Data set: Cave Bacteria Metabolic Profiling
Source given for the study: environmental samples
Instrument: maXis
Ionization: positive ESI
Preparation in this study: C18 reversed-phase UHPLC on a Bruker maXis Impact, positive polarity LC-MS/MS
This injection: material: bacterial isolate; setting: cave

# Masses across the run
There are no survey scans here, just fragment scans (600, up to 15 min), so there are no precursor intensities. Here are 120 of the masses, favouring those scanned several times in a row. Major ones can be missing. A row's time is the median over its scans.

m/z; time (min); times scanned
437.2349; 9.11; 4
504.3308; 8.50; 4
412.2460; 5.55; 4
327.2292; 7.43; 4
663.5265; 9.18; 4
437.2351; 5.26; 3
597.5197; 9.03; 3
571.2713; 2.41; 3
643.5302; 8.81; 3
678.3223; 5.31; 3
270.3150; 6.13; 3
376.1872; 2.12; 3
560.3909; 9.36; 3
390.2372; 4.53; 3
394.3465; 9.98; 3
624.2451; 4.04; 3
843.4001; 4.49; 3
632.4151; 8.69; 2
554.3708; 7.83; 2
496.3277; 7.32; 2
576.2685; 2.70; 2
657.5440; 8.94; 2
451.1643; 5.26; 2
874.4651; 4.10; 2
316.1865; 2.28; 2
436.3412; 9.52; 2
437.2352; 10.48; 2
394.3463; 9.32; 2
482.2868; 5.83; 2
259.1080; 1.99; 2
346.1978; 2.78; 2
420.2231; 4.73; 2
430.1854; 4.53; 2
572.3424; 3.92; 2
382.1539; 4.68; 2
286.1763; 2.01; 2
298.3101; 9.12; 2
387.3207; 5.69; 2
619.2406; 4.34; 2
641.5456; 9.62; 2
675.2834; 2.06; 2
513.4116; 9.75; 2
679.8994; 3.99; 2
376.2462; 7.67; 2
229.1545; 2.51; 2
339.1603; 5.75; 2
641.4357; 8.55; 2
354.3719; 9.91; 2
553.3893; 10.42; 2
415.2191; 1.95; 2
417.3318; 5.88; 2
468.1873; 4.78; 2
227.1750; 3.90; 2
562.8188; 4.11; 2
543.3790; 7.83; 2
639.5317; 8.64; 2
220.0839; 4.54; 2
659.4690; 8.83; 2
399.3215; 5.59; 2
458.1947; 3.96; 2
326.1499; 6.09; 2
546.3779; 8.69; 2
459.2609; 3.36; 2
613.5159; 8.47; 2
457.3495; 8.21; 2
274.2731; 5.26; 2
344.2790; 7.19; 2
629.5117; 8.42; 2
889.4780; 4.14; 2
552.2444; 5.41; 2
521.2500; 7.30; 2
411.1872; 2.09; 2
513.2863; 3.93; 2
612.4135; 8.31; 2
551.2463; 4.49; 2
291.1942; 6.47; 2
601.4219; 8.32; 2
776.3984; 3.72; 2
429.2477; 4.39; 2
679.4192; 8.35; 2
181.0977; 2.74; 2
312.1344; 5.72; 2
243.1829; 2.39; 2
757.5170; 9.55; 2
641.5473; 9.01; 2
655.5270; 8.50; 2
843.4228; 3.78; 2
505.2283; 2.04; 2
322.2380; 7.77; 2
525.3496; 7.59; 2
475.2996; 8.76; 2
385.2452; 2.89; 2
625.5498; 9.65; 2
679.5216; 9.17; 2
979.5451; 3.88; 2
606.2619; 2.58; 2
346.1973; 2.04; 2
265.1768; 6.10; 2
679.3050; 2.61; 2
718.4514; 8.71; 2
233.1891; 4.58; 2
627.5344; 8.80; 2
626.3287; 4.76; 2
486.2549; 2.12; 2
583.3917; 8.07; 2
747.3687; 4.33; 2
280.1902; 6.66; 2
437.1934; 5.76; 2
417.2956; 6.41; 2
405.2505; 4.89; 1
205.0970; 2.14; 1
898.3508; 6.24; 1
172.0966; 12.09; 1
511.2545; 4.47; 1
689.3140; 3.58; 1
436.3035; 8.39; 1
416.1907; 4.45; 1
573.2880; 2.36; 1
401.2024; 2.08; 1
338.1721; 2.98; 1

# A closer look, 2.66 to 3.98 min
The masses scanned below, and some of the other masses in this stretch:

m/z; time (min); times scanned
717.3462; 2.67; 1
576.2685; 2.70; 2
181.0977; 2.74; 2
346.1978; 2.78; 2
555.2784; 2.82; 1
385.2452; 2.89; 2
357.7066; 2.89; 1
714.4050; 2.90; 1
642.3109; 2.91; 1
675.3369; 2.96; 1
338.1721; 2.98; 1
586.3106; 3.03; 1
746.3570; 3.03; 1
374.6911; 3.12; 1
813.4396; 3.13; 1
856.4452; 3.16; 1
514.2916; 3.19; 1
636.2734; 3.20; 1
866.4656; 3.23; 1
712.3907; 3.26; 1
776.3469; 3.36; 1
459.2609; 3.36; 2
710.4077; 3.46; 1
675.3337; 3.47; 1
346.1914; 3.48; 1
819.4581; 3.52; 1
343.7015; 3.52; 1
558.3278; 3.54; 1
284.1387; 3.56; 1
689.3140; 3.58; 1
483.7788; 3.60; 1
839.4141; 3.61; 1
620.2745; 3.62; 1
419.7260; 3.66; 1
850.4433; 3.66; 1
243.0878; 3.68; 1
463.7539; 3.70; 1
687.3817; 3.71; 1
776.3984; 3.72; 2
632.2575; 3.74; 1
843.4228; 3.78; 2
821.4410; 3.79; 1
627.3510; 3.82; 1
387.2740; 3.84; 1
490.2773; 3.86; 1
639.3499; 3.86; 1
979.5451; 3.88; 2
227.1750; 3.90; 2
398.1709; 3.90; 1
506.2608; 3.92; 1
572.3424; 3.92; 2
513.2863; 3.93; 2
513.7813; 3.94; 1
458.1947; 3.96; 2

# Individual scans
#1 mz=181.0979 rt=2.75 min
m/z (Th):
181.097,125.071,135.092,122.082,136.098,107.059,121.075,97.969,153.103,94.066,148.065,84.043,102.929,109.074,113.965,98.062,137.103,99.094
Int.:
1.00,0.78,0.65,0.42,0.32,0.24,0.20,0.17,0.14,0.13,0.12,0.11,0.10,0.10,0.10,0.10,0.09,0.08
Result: Tentative composition C9H13N2O2+. Confidence 0.81.
Peak assignments:
- 84.043 C4H6NO+ loss of C5H7NO
- 94.066 C6H8N+ loss of C3H5NO2
- 99.094 C5H11N2+ loss of C4H2O2
- 107.059 C6H7N2+ loss of C3H6O2
- 121.075 C7H9N2+ loss of C2H4O2
- 125.071 C6H9N2O+ loss of C3H4O
- 135.092 C8H11N2+ loss of CH2O2
- 153.103 C8H13N2O+ loss of CO
- 181.097 precursor

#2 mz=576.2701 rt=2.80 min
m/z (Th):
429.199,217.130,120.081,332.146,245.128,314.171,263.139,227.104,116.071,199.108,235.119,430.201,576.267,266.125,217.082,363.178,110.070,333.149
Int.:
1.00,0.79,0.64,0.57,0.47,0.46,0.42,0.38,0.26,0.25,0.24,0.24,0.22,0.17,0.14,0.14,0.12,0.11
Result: Likely formula C27H37N5O9 ([M+H]+, ion C27H38N5O9+). Confidence 0.96. Class: Polypeptides.
Peak assignments:
- 110.070 C5H8N3+
- 116.071 C5H10NO2+
- 120.081 C8H10N+
- 199.108 C9H15N2O3+
- 217.082 C8H13N2O5+
- 217.130 C8H17N4O3+
- 227.104 C10H15N2O4+
- 245.128 C14H17N2O2+
- 263.139 C14H19N2O3+
- 576.267 precursor
Structure candidates for C27H37N5O9 [M+H]+, most likely first:
- NC(Cc1ccccc1)C(=O)N1CCCC1C(=O)N1CCCC1C(=O)NC(CCC(=O)O)C(=O)NC(CO)C(=O)O (in silico) 0.10
- other 0.90

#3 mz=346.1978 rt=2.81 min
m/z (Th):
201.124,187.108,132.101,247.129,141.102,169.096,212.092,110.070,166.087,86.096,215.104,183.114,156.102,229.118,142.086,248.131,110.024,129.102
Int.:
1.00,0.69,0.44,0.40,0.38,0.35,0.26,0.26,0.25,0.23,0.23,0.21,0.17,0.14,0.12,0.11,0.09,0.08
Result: Likely formula C15H27N3O6 ([M+H]+, ion C15H28N3O6+). Confidence 0.99.
Peak assignments:
- 86.096 C5H12N+
- 110.024 C5H4NO2+
- 110.070 C5H8N3+
- 129.102 C6H13N2O+
- 132.101 C6H14NO2+
- 141.102 C7H13N2O+
- 142.086 C7H12NO2+
- 156.102 C8H14NO2+
- 166.087 C9H12NO2+
- 169.096 C8H13N2O2+
- 183.114 C9H15N2O2+
- 187.108 C8H15N2O3+
- 201.124 C9H17N2O3+
- 212.092 C10H14NO4+
- 215.104 C9H15N2O4+
- 229.118 C10H17N2O4+
- 247.129 C10H19N2O5+ loss of C5H9NO
Structure candidates for C15H27N3O6 [M+H]+, most likely first:
- Val-Asp-Leu, CC(C)CC(NC(=O)C(CC(=O)O)NC(=O)C(N)C(C)C)C(=O)O 0.11
- other 0.89

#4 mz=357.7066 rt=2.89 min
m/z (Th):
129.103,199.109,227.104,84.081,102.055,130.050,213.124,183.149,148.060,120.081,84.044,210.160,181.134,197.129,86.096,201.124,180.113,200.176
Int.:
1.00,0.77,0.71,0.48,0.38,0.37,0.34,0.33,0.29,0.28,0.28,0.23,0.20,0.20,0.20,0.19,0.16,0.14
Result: Low-mass fragments fit 102.055 C4H8NO2+, 86.096 C5H12N+, 84.081 C5H10N+. Often a marker: 86.096 (leucine or isoleucine immonium), 84.081 (lysine or pipecolate immonium); isomers are possible.

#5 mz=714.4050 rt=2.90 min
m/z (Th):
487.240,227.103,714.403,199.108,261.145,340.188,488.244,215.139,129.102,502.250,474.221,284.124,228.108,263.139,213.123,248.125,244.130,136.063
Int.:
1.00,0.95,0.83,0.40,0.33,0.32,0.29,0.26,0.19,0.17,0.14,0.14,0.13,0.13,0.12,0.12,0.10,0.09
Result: Likely formula C32H55N7O11 ([M+H]+, ion C32H56N7O11+). Confidence 0.96. Class: Carboxylic acids and derivatives.
Peak assignments:
- 129.102 C6H13N2O+
- 199.108 C9H15N2O3+
- 213.123 C10H17N2O3+
- 215.139 C10H19N2O3+
- 263.139 C14H19N2O3+
- 714.403 precursor

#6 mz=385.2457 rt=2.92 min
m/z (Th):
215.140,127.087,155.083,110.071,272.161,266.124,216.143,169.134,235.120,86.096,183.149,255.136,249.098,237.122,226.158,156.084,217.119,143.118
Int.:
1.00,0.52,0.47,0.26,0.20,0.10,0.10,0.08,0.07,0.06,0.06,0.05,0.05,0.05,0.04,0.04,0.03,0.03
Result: Likely formula C18H32N4O5 ([M+H]+, ion C18H33N4O5+). Confidence 0.97. Class: Polypeptides.
Peak assignments:
- 86.096 C5H12N+
- 110.071 C5H8N3+
- 127.087 C6H11N2O+
- 155.083 C7H11N2O2+
- 169.134 C9H17N2O+
- 183.149 C10H19N2O+
- 215.140 C10H19N2O3+
- 226.158 C16H20N+
- 272.161 C12H22N3O4+
Structure candidates for C18H32N4O5 [M+H]+, most likely first:
- CC(C)CC(N)C(=O)NCC(=O)N1CCCC1C(=O)NC(C(=O)O)C(C)C (in silico) 0.09
- CCC(C)C(N)C(=O)NCC(=O)N1CCCC1C(=O)NC(C(=O)O)C(C)C (in silico) 0.07
- other 0.84

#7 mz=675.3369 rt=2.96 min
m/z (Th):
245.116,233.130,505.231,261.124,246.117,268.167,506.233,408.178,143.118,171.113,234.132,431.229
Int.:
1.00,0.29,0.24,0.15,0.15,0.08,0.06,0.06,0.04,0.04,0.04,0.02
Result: Likely formula C32H46N6O10 ([M+H]+, ion C32H47N6O10+). Confidence 0.96.
Peak assignments:
- 233.130 C13H17N2O2+
- 261.124 C14H17N2O3+
- 268.167 C13H22N3O3+

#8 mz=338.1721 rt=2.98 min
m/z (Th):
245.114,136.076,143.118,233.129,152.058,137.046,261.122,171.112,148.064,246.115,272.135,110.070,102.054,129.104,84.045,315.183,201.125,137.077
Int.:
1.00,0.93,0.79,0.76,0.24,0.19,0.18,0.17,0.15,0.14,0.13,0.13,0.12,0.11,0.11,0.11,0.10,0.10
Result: Tentative composition C16H24N3O5+. The call may need more than this one scan. Confidence 0.55.
Peak assignments:
- 84.045 C4H6NO+
- 102.054 C4H8NO2+
- 110.070 C5H8N3+
- 136.076 C8H10NO+
- 137.046 C4H9O5+
- 143.118 C7H15N2O+
- 171.112 C8H15N2O2+
- 201.125 C9H17N2O3+
- 233.129 C13H17N2O2+
- 245.114 C10H17N2O5+ loss of C6H7N
- 261.122 C14H17N2O3+ loss of C2H7NO2
Structure candidates for C16H23N3O5 [M+H]+, most likely first:
- Val-Gly-Tyr, CC(C)C(N)C(=O)NCC(=O)NC(Cc1ccc(O)cc1)C(=O)O 0.21
- other 0.79

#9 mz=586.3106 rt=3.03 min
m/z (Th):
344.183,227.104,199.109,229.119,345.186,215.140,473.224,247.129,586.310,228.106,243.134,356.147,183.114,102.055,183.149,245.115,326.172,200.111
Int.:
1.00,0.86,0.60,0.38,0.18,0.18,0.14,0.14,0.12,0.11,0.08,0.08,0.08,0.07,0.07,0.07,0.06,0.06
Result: Likely formula C26H43N5O10 ([M+H]+, ion C26H44N5O10+). Confidence 0.83.
Peak assignments:
- 102.055 C4H8NO2+
- 183.114 C9H15N2O2+
- 183.149 C10H19N2O+
- 199.109 C9H15N2O3+
- 215.140 C10H19N2O3+
- 227.104 C10H15N2O4+
- 229.119 C10H17N2O4+
- 243.134 C11H19N2O4+
- 247.129 C10H19N2O5+
- 326.172 C15H24N3O5+
- 356.147 C15H22N3O7+
- 586.310 precursor

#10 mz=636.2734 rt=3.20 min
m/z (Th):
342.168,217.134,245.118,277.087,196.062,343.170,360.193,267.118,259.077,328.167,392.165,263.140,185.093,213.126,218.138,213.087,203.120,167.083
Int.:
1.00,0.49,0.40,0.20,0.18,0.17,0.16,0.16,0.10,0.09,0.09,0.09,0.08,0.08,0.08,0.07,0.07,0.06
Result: Tentative composition C29H42N5O9S+. Confidence 0.56.
Peak assignments:
- 167.083 C8H11N2O2+
- 185.093 C8H13N2O3+
- 213.087 C9H13N2O4+
- 217.134 C13H17N2O+

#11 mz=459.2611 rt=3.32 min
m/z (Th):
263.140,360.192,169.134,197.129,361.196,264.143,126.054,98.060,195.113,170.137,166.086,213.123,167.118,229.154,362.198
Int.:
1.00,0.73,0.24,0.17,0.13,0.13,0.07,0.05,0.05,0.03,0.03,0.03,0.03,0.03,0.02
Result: Likely formula C24H34N4O5 ([M+H]+, ion C24H35N4O5+). Confidence 1.00. Class: Polypeptides.
Peak assignments:
- 98.060 C5H8NO+
- 126.054 C6H8NO2+
- 169.134 C9H17N2O+
- 195.113 C10H15N2O2+
- 197.129 C10H17N2O2+
- 263.140 C14H19N2O3+
- 360.192 C19H26N3O4+ loss of C5H9NO
Structure candidates for C24H34N4O5 [M+H]+, most likely first:
- CC(C)C(N)C(=O)N1CCCC1C(=O)N1CCCC1C(=O)NC(Cc1ccccc1)C(=O)O (in silico) 0.23
- other 0.77

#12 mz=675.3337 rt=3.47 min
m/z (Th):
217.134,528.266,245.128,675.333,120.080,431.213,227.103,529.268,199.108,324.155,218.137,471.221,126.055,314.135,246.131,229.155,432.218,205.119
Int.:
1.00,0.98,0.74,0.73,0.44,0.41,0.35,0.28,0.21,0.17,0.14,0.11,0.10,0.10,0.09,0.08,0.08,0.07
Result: Unknown.

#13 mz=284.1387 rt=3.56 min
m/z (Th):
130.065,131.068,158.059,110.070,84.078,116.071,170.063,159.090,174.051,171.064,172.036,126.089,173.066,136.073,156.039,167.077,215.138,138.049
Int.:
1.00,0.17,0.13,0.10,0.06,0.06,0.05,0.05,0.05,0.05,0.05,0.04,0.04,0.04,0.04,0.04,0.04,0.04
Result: Likely formula C16H17N3O2 ([M+H]+, ion C16H18N3O2+). Confidence 0.98.
Peak assignments:
- 110.070 C5H8N3+
- 116.071 C5H10NO2+
- 130.065 C9H8N+
- 158.059 C10H8NO+
- 159.090 C10H11N2+
Structure candidates for C16H17N3O2 [M+H]+, most likely first:
- cyclo(L-Trp-L-Pro), O=C1NC(Cc2c[nH]c3ccccc23)C(=O)N2CCCC12 0.32
- other 0.68

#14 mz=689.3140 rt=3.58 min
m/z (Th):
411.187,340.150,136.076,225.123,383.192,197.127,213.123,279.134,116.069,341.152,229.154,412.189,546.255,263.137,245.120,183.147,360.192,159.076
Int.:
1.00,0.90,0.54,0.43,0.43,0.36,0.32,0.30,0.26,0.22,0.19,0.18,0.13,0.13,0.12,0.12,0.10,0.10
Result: Likely formula C32H44N6O11 ([M+H]+, ion C32H45N6O11+). Confidence 0.91. Class: Polypeptides.
Peak assignments:
- 136.076 C8H10NO+
- 159.076 C6H11N2O3+
- 213.123 C10H17N2O3+
- 225.123 C11H17N2O3+
- 229.154 C11H21N2O3+

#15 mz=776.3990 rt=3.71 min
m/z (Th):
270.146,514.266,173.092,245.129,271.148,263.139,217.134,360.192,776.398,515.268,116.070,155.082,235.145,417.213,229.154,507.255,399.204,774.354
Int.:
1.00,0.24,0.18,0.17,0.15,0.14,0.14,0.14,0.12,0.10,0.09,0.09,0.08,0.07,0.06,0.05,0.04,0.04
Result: Tentatively CC(C)C(N)C(=O)NC(Cc1ccc(O)cc1)C(=O)N1CCCC1C(=O)NC(Cc1ccccc1)C(=O)N1CCCC1C(=O)NCC(=O)N1CCCC1C(=O)O or a related isomer (C40H53N7O9, [M+H]+). Confidence 0.50. Class: Carboxylic acids and derivatives.
Peak assignments:
- 116.070 C5H10NO2+
- 155.082 C7H11N2O2+
- 173.092 C7H13N2O3+
- 217.134 C13H17N2O+
- 229.154 C11H21N2O3+
- 235.145 C13H19N2O2+
- 245.129 C14H17N2O2+
- 263.139 C14H19N2O3+
- 776.398 precursor
Structure candidates for C40H53N7O9 [M+H]+, most likely first:
- CC(C)C(N)C(=O)NC(Cc1ccc(O)cc1)C(=O)N1CCCC1C(=O)NC(Cc1ccccc1)C(=O)N1CCCC1C(=O)NCC(=O)N1CCCC1C(=O)O 0.10
- CC(C)C(NC(=O)C(N)Cc1ccc(O)cc1)C(=O)N1CCCC1C(=O)NC(Cc1ccccc1)C(=O)N1CCCC1C(=O)NCC(=O)N1CCCC1C(=O)O (in silico) 0.03
- other 0.87

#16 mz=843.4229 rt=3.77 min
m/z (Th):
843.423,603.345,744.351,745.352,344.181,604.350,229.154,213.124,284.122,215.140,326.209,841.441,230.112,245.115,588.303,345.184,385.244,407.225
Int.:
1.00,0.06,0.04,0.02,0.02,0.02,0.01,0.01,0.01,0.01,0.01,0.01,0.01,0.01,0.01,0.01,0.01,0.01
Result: Likely formula C38H60N8O12 ([M+Na]+, ion C38H60N8NaO12+). Another ion of the same compound would help confirm this. Confidence 0.86.

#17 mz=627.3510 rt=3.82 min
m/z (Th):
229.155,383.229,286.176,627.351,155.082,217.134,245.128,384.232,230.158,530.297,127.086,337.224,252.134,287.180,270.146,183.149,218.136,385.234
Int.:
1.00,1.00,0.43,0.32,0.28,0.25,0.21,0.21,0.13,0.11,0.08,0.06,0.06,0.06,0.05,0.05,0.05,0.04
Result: Likely Isoleucine, L-prolyl-phenylalanyl-prolylglycyl-prolyl-, CCC(C)C(NC(=O)C1CCCN1C(=O)CNC(=O)C1CCCN1C(=O)C(Cc1ccccc1)NC(=O)C1CCCN1)C(=O)O or a close isomer (C32H46N6O7, [M+H]+). Confidence 0.71. Class: Polypeptides.
Peak assignments:
- 127.086 C6H11N2O+
- 155.082 C7H11N2O2+
- 183.149 C10H19N2O+
- 217.134 C13H17N2O+
- 229.155 C11H21N2O3+
- 245.128 C14H17N2O2+
- 252.134 C12H18N3O3+
- 286.176 C13H24N3O4+
- 530.297 C27H40N5O6+ loss of C5H7NO
- 627.351 precursor

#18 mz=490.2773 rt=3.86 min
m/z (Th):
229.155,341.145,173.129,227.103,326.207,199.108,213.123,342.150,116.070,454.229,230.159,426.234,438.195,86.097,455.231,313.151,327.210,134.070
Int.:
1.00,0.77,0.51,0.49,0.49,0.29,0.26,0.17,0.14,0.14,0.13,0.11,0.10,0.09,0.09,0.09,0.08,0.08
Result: Low-mass fragments fit 116.070 C5H10NO2+, 86.097 C5H12N+.

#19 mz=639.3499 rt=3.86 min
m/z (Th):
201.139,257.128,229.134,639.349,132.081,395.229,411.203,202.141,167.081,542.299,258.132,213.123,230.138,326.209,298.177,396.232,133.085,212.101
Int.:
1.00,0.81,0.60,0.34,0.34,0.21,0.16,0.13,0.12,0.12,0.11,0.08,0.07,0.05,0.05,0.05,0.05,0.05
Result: Likely formula C33H46N6O7 ([M+H]+, ion C33H47N6O7+). Confidence 0.93.
Peak assignments:
- 132.081 C9H10N+
- 167.081 C8H11N2O2+
- 201.139 C13H17N2+
- 213.123 C10H17N2O3+
- 229.134 C14H17N2O+
- 257.128 C15H17N2O2+
- 542.299 C28H40N5O6+ loss of C5H7NO
- 639.349 precursor

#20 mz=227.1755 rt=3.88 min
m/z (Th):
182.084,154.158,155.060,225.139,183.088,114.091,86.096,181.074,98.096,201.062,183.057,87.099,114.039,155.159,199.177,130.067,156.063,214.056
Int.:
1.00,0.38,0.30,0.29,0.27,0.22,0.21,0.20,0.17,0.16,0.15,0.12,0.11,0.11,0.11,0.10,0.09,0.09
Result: Ion formula C12H23N2O2+; adduct and structure open. This scan alone may not settle the call. Some main peaks are unassigned, so the spectrum may be mixed.

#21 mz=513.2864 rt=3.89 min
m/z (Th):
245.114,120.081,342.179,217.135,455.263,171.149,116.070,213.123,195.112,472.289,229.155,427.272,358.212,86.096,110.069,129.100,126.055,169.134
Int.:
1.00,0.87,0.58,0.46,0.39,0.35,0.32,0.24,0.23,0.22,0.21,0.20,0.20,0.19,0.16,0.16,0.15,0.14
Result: Low-mass fragments fit 116.070 C5H10NO2+, 86.096 C5H12N+. Often a marker: 86.096 (leucine or isoleucine immonium); isomers are possible.

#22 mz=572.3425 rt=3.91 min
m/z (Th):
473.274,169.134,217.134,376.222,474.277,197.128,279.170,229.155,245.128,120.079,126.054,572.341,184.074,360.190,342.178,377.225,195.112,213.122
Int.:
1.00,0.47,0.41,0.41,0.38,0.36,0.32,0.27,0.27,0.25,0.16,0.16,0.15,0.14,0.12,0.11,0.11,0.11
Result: Tentatively CC(C)CC(NC(=O)C(Cc1ccccc1)NC(=O)C1CCCN1C(=O)C1CCCN1C(=O)C(N)C(C)C)C(=O)O or a related isomer (C30H45N5O6, [M+H]+). Confidence 0.53. Class: Polypeptides.
Peak assignments:
- 120.079 C8H10N+
- 126.054 C6H8NO2+
- 169.134 C9H17N2O+
- 195.112 C10H15N2O2+
- 197.128 C10H17N2O2+
- 213.122 C10H17N2O3+
- 217.134 C13H17N2O+
- 229.155 C11H21N2O3+
- 245.128 C14H17N2O2+
- 473.274 C25H37N4O5+ loss of C5H9NO
- 572.341 precursor

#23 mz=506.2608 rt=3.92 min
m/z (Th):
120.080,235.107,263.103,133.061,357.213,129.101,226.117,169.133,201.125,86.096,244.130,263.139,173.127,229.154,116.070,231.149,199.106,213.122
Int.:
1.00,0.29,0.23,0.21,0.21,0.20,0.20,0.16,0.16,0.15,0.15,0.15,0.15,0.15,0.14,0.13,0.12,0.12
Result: Low-mass fragments fit 116.070 C5H10NO2+, 86.096 C5H12N+. Often a marker: 86.096 (leucine or isoleucine immonium); isomers are possible.

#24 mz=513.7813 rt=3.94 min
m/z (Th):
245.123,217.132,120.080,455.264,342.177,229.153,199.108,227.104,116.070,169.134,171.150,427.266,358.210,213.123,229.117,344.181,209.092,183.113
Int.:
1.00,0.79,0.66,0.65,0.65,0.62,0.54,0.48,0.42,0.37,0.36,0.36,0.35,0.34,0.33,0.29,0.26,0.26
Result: Low-mass fragments fit 116.070 C5H10NO2+.

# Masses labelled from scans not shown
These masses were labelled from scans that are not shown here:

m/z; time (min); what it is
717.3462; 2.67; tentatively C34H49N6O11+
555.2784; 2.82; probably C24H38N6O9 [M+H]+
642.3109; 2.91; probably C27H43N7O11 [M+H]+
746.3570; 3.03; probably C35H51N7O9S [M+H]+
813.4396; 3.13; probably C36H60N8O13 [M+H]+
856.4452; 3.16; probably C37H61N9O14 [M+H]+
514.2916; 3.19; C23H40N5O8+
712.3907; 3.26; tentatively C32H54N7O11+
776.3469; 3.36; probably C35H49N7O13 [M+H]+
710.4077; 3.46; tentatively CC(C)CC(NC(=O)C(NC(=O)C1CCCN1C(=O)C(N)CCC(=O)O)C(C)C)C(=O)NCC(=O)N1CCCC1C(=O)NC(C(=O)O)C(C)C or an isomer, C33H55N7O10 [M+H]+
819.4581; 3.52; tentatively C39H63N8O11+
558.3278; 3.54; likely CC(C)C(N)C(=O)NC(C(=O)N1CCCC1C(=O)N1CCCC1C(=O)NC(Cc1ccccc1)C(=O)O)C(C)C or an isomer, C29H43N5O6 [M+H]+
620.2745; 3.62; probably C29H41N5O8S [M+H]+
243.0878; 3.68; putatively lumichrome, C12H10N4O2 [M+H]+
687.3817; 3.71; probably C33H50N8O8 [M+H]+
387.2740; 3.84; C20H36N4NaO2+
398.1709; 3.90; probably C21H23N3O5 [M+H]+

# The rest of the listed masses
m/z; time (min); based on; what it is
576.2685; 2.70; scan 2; probably C27H37N5O9 [M+H]+
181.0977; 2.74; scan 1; tentatively C9H13N2O2+
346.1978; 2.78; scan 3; probably C15H27N3O6 [M+H]+
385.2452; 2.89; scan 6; probably C18H32N4O5 [M+H]+
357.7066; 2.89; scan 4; unassigned
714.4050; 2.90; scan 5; probably C32H55N7O11 [M+H]+
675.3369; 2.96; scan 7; probably C32H46N6O10 [M+H]+
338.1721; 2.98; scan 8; tentatively C16H24N3O5+
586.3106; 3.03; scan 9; probably C26H43N5O10 [M+H]+
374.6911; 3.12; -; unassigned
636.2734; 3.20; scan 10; tentatively C29H42N5O9S+
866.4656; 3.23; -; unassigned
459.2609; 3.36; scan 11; probably C24H34N4O5 [M+H]+
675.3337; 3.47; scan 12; unassigned
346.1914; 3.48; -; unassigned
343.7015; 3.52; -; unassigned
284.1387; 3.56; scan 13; probably C16H17N3O2 [M+H]+
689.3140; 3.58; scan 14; probably C32H44N6O11 [M+H]+
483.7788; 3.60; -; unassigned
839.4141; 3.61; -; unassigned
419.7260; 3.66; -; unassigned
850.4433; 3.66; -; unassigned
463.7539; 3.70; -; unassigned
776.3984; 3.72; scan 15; tentatively CC(C)C(N)C(=O)NC(Cc1ccc(O)cc1)C(=O)N1CCCC1C(=O)NC(Cc1ccccc1)C(=O)N1CCCC1C(=O)NCC(=O)N1CCCC1C(=O)O or an isomer, C40H53N7O9 [M+H]+
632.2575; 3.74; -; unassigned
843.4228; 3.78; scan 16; probably C38H60N8O12 [M+Na]+
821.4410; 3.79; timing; probably [M+H]+ of the molecule that gives 843.4228 (C38H60N8O12)
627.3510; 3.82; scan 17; likely Isoleucine, L-prolyl-phenylalanyl-prolylglycyl-prolyl- or an isomer, C32H46N6O7 [M+H]+
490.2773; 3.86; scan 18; unassigned
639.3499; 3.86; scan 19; probably C33H46N6O7 [M+H]+
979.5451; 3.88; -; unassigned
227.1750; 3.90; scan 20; probably C12H23N2O2+ (the spectrum may be mixed)
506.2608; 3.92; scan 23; unassigned
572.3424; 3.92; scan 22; tentatively CC(C)CC(NC(=O)C(Cc1ccccc1)NC(=O)C1CCCN1C(=O)C1CCCN1C(=O)C(N)C(C)C)C(=O)O or an isomer, C30H45N5O6 [M+H]+
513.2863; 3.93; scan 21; unassigned
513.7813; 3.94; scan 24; unassigned
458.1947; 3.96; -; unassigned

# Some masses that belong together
- At 3.78 min, 2 masses probably come from one molecule, C38H60N8O12: 843.4228 [M+Na]+ and 821.4410 [M+H]+.